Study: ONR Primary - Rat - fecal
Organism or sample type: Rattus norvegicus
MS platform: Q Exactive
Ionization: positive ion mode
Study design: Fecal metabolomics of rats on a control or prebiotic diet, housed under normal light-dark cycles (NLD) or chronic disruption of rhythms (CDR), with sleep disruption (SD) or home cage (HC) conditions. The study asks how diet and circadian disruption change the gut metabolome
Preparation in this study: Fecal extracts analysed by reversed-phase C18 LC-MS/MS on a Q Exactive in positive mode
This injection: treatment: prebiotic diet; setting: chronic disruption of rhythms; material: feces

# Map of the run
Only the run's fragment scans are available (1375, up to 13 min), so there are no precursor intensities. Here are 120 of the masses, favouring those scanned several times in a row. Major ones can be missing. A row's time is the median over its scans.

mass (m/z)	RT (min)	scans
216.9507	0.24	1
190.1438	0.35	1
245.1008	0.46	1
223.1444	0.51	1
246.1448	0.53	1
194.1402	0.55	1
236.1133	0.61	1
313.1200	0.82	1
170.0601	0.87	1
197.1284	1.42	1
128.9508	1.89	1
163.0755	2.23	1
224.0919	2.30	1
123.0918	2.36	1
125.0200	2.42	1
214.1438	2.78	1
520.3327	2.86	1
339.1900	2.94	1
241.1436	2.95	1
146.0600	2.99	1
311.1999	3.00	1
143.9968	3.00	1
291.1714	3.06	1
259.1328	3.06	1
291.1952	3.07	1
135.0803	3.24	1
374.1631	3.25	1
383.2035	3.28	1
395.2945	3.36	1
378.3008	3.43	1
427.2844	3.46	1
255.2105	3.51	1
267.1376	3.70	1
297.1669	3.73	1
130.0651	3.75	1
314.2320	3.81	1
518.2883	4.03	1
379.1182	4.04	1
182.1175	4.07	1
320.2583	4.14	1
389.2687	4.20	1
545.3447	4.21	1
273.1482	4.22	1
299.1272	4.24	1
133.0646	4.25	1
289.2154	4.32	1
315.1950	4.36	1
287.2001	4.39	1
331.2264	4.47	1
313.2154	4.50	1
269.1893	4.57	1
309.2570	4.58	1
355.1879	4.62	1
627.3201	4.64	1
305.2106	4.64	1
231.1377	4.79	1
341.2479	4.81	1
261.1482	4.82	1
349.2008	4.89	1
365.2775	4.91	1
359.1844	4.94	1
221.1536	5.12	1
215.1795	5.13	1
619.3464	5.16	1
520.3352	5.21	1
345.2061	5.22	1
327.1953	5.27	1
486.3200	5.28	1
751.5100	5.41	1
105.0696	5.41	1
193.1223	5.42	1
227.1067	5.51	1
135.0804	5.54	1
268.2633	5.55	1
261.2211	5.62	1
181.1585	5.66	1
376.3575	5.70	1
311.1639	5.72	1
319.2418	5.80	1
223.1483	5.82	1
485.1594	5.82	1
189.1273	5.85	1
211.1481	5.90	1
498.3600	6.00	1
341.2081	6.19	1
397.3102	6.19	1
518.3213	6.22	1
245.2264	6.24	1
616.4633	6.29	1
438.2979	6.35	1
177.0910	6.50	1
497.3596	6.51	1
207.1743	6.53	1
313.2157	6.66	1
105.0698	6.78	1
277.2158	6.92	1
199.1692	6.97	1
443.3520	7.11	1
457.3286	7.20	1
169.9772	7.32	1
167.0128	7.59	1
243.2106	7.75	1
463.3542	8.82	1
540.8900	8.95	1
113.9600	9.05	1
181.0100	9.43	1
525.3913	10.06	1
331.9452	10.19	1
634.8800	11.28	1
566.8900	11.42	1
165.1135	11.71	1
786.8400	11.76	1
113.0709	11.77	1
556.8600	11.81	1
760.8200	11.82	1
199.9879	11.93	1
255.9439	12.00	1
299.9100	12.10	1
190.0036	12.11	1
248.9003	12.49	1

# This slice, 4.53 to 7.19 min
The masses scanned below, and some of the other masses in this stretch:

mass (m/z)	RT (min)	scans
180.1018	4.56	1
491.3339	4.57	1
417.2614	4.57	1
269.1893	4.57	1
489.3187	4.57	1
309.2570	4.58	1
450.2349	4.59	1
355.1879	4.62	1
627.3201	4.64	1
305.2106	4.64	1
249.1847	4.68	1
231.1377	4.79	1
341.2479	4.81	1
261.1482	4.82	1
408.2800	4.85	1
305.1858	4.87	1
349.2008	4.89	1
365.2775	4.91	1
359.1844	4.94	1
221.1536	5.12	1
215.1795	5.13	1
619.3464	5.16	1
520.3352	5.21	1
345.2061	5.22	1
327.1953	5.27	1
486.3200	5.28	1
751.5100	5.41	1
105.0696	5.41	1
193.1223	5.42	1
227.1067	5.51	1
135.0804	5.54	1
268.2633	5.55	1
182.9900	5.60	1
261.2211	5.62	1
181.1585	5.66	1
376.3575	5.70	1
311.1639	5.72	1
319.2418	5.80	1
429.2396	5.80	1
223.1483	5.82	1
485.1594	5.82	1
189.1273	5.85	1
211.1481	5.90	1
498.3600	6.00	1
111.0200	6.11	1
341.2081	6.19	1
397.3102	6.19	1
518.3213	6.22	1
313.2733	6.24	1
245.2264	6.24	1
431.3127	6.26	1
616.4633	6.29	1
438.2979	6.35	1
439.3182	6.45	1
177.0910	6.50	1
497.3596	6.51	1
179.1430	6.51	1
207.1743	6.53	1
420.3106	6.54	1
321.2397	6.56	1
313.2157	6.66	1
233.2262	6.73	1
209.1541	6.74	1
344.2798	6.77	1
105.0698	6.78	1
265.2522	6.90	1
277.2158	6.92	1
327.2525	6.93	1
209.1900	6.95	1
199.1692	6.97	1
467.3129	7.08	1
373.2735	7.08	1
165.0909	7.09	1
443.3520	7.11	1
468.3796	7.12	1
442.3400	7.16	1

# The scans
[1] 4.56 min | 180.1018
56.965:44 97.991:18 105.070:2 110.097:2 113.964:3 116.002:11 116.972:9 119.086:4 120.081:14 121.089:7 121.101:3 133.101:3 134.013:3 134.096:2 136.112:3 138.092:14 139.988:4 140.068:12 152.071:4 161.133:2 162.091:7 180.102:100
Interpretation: Composition C10H14NO2+; not identified further. This scan alone may not settle the call.

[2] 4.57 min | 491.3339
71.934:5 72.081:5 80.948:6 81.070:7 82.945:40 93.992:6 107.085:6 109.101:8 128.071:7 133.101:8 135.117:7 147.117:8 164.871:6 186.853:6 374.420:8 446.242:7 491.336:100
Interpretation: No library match. No formula scored well. Fragments with one fitting formula: 147.117 C11H15+, 135.117 C10H15+, 133.101 C10H13+, 128.071 C6H10NO2+, 109.101 C8H13+, 107.085 C8H11+, 81.070 C6H9+, 72.081 C4H10N+.

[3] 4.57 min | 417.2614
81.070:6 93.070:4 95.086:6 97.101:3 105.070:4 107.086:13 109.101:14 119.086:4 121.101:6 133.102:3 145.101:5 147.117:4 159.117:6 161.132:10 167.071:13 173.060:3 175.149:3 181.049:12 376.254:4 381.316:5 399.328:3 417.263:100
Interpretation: Tentative composition C25H37O5+.
Assigned peaks:
  81.070 = C6H9+
  93.070 = C7H9+
  95.086 = C7H11+
  97.101 = C7H13+
  105.070 = C8H9+
  107.086 = C8H11+
  109.101 = C8H13+
  119.086 = C9H11+
  121.101 = C9H13+
  133.102 = C10H13+
  145.101 = C11H13+
  147.117 = C11H15+
  159.117 = C12H15+
  161.132 = C12H17+
  167.071 = C9H11O3+
  173.060 = C11H9O2+
  175.149 = C13H19+
  181.049 = C9H9O4+
  417.263 = C25H37O5+ (precursor)

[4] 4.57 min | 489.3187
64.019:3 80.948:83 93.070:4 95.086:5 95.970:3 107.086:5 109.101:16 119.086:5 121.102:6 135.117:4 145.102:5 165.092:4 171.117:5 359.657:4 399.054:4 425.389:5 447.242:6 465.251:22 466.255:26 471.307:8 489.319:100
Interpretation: Composition C27H46NaO6+; not identified further. This scan alone may not settle the call. Much of the strong signal is not assigned to this ion.

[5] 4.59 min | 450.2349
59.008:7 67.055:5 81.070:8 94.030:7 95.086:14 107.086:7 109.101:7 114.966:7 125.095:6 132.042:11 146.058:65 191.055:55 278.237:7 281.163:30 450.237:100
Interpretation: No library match. No formula scored well. Fragments with one fitting formula: 109.101 C8H13+, 107.086 C8H11+, 95.086 C7H11+, 81.070 C6H9+, 67.055 C5H7+.

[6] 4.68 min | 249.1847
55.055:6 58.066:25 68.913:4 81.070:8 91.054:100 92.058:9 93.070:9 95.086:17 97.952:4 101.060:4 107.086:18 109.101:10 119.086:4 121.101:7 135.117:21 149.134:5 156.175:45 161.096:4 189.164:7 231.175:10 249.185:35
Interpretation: Likely formula C16H24O2 ([M+H]+, ion C16H25O2+).
Assigned peaks:
  55.055 = C4H7+
  81.070 = C6H9+
  91.054 = C7H7+
  93.070 = C7H9+
  95.086 = C7H11+
  101.060 = C5H9O2+
  107.086 = C8H11+
  109.101 = C8H13+
  121.101 = C9H13+
  135.117 = C10H15+
  161.096 = C11H13O+
  189.164 = C14H21+
  231.175 = C16H23O+
  249.185 = C16H25O2+ (precursor)

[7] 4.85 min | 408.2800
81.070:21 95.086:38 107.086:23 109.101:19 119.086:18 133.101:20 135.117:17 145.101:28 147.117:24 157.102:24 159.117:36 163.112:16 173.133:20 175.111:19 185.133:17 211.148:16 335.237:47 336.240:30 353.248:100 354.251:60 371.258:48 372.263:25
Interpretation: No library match. No formula scored well. Fragments with one fitting formula: 173.133 C13H17+, 163.112 C11H15O+, 159.117 C12H15+, 157.102 C12H13+, 147.117 C11H15+, 145.101 C11H13+, 135.117 C10H15+, 133.101 C10H13+, 119.086 C9H11+, 109.101 C8H13+, 107.086 C8H11+, 95.086 C7H11+, 81.070 C6H9+.

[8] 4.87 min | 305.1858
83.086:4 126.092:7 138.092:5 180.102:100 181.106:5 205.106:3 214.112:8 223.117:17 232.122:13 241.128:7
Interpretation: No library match. Candidate ion formulas, none certain: C17H25N2O3+ 0.70. If right, neutral C17H24N2O3, [M+H]+. If C17H25N2O3+: fragment formulas: 180.102 C10H14NO2+, 138.092 C8H12NO+, 126.092 C7H12NO+, 83.086 C6H11+.

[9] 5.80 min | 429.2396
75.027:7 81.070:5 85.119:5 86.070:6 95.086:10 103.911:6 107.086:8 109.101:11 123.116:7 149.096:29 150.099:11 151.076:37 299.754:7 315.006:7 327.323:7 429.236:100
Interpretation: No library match. Candidate ion formulas, none certain: C22H38O6P+ 0.48. Fragments with one fitting formula: 151.076 C9H11O2+, 123.116 C9H15+, 109.101 C8H13+, 107.086 C8H11+, 95.086 C7H11+, 81.070 C6H9+.

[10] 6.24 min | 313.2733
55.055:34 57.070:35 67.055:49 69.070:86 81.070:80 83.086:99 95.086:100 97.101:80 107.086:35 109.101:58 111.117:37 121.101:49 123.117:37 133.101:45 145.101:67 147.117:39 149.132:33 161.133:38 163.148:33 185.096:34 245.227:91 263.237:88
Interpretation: Composition C19H37O3+; not identified further.
Assigned peaks:
  55.055 = C4H7+
  57.070 = C4H9+
  67.055 = C5H7+
  69.070 = C5H9+
  81.070 = C6H9+
  83.086 = C6H11+
  95.086 = C7H11+
  97.101 = C7H13+
  107.086 = C8H11+
  109.101 = C8H13+
  111.117 = C8H15+
  121.101 = C9H13+
  123.117 = C9H15+
  133.101 = C10H13+
  145.101 = C11H13+
  147.117 = C11H15+
  149.132 = C11H17+
  161.133 = C12H17+
  163.148 = C12H19+
  245.227 = C18H29+
  263.237 = C18H31O+

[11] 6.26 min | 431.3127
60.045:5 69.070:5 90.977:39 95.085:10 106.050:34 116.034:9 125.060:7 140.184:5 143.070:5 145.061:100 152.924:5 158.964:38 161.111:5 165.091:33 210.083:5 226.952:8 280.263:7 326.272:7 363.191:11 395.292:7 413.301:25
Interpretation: Likely formula C22H42N2O6 ([M+H]+, ion C22H43N2O6+).
Assigned peaks:
  60.045 = C2H6NO+
  69.070 = C5H9+
  95.085 = C7H11+
  106.050 = C3H8NO3+
  116.034 = C4H6NO3+
  125.060 = C7H9O2+
  143.070 = C7H11O3+
  145.061 = C5H9N2O3+
  165.091 = C10H13O2+
  280.263 = C18H34NO+
  395.292 = C22H39N2O4+
  413.301 = C22H41N2O5+

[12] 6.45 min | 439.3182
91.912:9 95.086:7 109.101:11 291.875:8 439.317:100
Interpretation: Composition C27H44NaO3+; not identified further. Another ion of the same compound would help confirm this.
Assigned peaks:
  95.086 = C7H11+
  109.101 = C8H13+
  439.317 = C27H44NaO3+ (precursor)

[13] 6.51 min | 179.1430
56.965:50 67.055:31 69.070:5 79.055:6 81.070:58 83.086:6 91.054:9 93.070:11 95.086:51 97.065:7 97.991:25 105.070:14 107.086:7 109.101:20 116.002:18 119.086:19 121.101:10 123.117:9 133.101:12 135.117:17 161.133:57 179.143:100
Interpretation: Composition C12H19O+; not identified further.
Assigned peaks:
  67.055 = C5H7+
  69.070 = C5H9+
  79.055 = C6H7+
  81.070 = C6H9+
  83.086 = C6H11+
  91.054 = C7H7+
  93.070 = C7H9+
  95.086 = C7H11+
  97.065 = C6H9O+
  105.070 = C8H9+
  107.086 = C8H11+
  109.101 = C8H13+
  119.086 = C9H11+
  121.101 = C9H13+
  123.117 = C9H15+
  133.101 = C10H13+
  135.117 = C10H15+
  161.133 = C12H17+
  179.143 = C12H19O+ (precursor)

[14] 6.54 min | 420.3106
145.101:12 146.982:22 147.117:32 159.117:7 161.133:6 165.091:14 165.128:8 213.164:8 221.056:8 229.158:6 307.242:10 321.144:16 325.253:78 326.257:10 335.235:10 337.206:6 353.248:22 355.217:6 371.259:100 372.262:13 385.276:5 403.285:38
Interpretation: Composition C25H42NO4+; not identified further.
Assigned peaks:
  145.101 = C11H13+
  147.117 = C11H15+
  159.117 = C12H15+
  161.133 = C12H17+
  165.091 = C10H13O2+
  165.128 = C11H17O+
  213.164 = C16H21+
  229.158 = C16H21O+
  307.242 = C23H31+
  325.253 = C23H33O+
  353.248 = C24H33O2+
  371.259 = C24H35O3+
  385.276 = C25H37O3+
  403.285 = C25H39O4+

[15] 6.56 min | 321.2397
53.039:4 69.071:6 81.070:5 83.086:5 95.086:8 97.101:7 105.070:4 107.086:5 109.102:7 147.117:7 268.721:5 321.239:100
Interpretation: Composition C18H34NaO3+; not identified further. Another ion of the same compound would help confirm this.
Assigned peaks:
  53.039 = C4H5+
  69.071 = C5H9+
  81.070 = C6H9+
  83.086 = C6H11+
  95.086 = C7H11+
  97.101 = C7H13+
  105.070 = C8H9+
  107.086 = C8H11+
  109.102 = C8H13+
  147.117 = C11H15+
  321.239 = C18H34NaO3+ (precursor)

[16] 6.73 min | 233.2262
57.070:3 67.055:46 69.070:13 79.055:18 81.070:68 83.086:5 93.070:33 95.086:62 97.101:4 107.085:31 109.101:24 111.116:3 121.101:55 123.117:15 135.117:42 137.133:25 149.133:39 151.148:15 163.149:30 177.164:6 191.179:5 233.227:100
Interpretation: Composition C17H29+; not identified further.
Assigned peaks:
  57.070 = C4H9+
  67.055 = C5H7+
  69.070 = C5H9+
  79.055 = C6H7+
  81.070 = C6H9+
  83.086 = C6H11+
  93.070 = C7H9+
  95.086 = C7H11+
  97.101 = C7H13+
  107.085 = C8H11+
  109.101 = C8H13+
  121.101 = C9H13+
  123.117 = C9H15+
  135.117 = C10H15+
  137.133 = C10H17+
  149.133 = C11H17+
  151.148 = C11H19+
  163.149 = C12H19+
  177.164 = C13H21+
  191.179 = C14H23+
  233.227 = C17H29+ (precursor)

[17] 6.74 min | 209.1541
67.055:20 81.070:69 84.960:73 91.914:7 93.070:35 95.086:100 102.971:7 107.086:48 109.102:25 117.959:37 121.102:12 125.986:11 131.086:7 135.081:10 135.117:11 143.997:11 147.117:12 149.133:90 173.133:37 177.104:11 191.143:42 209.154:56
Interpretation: Composition C13H21O2+; not identified further.
Assigned peaks:
  67.055 = C5H7+
  81.070 = C6H9+
  93.070 = C7H9+
  95.086 = C7H11+
  107.086 = C8H11+
  109.102 = C8H13+
  121.102 = C9H13+
  131.086 = C10H11+
  135.081 = C9H11O+
  135.117 = C10H15+
  147.117 = C11H15+
  149.133 = C11H17+
  173.133 = C13H17+
  191.143 = C13H19O+
  209.154 = C13H21O2+ (precursor)

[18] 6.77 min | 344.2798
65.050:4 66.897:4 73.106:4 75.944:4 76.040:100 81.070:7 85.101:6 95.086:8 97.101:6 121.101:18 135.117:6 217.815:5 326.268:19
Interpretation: Composition C19H38NO4+; not identified further.
Assigned peaks:
  76.040 = C2H6NO2+
  81.070 = C6H9+
  85.101 = C6H13+
  95.086 = C7H11+
  97.101 = C7H13+
  121.101 = C9H13+
  135.117 = C10H15+

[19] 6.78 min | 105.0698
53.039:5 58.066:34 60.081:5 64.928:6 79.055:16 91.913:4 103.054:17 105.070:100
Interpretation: Composition C8H9+; not identified further.

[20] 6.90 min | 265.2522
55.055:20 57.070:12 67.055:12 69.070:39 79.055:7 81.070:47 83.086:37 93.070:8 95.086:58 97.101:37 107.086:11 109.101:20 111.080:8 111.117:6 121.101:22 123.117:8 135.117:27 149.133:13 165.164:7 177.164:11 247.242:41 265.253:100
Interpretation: Composition C18H33O+; not identified further.
Assigned peaks:
  55.055 = C4H7+
  57.070 = C4H9+
  67.055 = C5H7+
  69.070 = C5H9+
  79.055 = C6H7+
  81.070 = C6H9+
  83.086 = C6H11+
  93.070 = C7H9+
  95.086 = C7H11+
  97.101 = C7H13+
  107.086 = C8H11+
  109.101 = C8H13+
  111.080 = C7H11O+
  111.117 = C8H15+
  121.101 = C9H13+
  123.117 = C9H15+
  135.117 = C10H15+
  149.133 = C11H17+
  165.164 = C12H21+
  177.164 = C13H21+
  247.242 = C18H31+
  265.253 = C18H33O+ (precursor)

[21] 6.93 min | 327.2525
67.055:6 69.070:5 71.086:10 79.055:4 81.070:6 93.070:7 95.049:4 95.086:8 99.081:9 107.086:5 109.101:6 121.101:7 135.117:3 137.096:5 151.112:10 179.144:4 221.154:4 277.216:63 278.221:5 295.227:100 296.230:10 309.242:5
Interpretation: Likely formula C19H34O4 ([M+H]+, ion C19H35O4+).
Possible structures for C19H34O4 [M+H]+ (probability):
  methyl 9,12-dioxooctadecanoate, CCCCCCC(=O)CCC(=O)CCCCCCCC(=O)OC 0.22
  methyl 8,11-dioxooctadecanoate, CCCCCCCC(=O)CCC(=O)CCCCCCC(=O)OC 0.03
  none of these 0.75
Assigned peaks:
  67.055 = C5H7+
  69.070 = C5H9+
  71.086 = C5H11+
  81.070 = C6H9+
  93.070 = C7H9+
  95.086 = C7H11+
  99.081 = C6H11O+
  107.086 = C8H11+
  109.101 = C8H13+
  121.101 = C9H13+
  137.096 = C9H13O+
  151.112 = C10H15O+
  277.216 = C18H29O2+
  295.227 = C18H31O3+
  309.242 = C19H33O3+

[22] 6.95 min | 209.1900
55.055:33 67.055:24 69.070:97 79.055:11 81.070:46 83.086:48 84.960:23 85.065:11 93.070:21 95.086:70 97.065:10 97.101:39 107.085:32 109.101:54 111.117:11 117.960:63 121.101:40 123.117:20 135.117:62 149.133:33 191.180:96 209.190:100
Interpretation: Composition C14H25O+; not identified further.
Assigned peaks:
  55.055 = C4H7+
  67.055 = C5H7+
  69.070 = C5H9+
  79.055 = C6H7+
  81.070 = C6H9+
  83.086 = C6H11+
  85.065 = C5H9O+
  93.070 = C7H9+
  95.086 = C7H11+
  97.065 = C6H9O+
  97.101 = C7H13+
  107.085 = C8H11+
  109.101 = C8H13+
  111.117 = C8H15+
  121.101 = C9H13+
  123.117 = C9H15+
  135.117 = C10H15+
  149.133 = C11H17+
  191.180 = C14H23+
  209.190 = C14H25O+ (precursor)

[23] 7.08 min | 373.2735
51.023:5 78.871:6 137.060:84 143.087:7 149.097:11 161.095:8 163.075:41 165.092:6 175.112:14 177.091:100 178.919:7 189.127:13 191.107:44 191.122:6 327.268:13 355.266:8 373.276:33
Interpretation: Composition C24H37O3+; not identified further.
Assigned peaks:
  51.023 = C4H3+
  137.060 = C8H9O2+
  149.097 = C10H13O+
  161.095 = C11H13O+
  163.075 = C10H11O2+
  175.112 = C12H15O+
  177.091 = C11H13O2+
  189.127 = C13H17O+
  191.107 = C12H15O2+
  327.268 = C23H35O+
  373.276 = C24H37O3+ (precursor)

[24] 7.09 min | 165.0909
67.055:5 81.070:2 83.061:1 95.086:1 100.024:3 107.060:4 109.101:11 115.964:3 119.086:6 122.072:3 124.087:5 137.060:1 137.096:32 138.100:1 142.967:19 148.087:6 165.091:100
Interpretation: Composition C10H13O2+; not identified further. Possibly formed in the source.
Assigned peaks:
  67.055 = C5H7+
  81.070 = C6H9+
  109.101 = C8H13+
  119.086 = C9H11+
  137.096 = C9H13O+
  165.091 = C10H13O2+ (precursor)

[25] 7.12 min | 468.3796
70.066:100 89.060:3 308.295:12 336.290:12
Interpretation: Composition C26H50N3O4+; not identified further.
Assigned peaks:
  70.066 = C4H8N+
  308.295 = C20H38NO+
  336.290 = C21H38NO2+

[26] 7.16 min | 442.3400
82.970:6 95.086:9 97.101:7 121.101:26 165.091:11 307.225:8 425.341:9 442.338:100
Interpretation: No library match. No formula scored well. Fragments with one fitting formula: 121.101 C9H13+, 97.101 C7H13+, 95.086 C7H11+.

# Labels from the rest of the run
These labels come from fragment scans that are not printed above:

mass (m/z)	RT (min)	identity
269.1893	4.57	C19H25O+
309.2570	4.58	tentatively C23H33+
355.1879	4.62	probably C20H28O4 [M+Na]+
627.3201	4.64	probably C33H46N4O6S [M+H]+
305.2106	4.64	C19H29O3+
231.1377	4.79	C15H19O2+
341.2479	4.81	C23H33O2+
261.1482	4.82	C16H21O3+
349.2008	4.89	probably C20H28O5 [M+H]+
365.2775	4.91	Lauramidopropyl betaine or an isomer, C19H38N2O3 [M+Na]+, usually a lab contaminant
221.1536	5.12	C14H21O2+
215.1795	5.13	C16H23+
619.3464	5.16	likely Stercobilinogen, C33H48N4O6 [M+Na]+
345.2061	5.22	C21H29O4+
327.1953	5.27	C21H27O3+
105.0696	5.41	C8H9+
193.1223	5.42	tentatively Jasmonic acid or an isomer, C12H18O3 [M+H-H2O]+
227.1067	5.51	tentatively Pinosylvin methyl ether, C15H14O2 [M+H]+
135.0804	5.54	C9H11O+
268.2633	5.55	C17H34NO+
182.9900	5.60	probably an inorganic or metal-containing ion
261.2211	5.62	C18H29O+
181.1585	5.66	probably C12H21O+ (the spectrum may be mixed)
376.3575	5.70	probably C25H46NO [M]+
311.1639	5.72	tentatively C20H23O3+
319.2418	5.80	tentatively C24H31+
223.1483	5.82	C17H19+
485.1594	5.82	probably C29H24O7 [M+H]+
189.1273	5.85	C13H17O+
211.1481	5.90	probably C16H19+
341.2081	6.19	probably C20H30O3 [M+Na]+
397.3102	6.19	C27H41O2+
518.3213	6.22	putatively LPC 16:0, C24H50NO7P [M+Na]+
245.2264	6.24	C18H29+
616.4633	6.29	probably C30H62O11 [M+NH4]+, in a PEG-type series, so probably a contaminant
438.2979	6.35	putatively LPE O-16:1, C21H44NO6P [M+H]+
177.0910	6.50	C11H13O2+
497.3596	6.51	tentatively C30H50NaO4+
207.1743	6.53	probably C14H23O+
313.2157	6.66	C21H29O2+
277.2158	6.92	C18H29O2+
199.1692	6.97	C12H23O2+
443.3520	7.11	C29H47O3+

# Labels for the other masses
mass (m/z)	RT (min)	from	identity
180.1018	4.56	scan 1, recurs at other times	probably C10H14NO2+ (perhaps background, or a peak's tail)
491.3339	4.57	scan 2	not assigned
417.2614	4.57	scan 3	tentatively C25H37O5+
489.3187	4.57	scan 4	probably C27H46NaO6+ (the spectrum may be mixed)
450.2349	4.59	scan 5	not assigned
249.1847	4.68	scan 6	probably C16H24O2 [M+H]+
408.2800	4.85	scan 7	not assigned
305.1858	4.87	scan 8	not assigned
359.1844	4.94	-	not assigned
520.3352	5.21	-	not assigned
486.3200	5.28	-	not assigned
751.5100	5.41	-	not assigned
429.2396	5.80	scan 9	not assigned
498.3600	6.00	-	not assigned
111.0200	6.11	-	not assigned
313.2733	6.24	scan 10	C19H37O3+
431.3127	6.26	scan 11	probably C22H42N2O6 [M+H]+
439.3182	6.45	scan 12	probably C27H44NaO3+
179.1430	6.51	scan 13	C12H19O+
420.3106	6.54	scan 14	C25H42NO4+
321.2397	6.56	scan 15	probably C18H34NaO3+
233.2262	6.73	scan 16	C17H29+
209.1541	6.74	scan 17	C13H21O2+
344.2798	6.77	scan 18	C19H38NO4+
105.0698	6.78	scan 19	probably C8H9+
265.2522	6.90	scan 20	C18H33O+
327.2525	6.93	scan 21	probably C19H34O4 [M+H]+
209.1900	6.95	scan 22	C14H25O+
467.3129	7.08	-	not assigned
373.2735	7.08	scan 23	C24H37O3+
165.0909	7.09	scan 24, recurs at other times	C10H13O2+ (perhaps background, or a peak's tail)
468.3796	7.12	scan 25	C26H50N3O4+
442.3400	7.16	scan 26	not assigned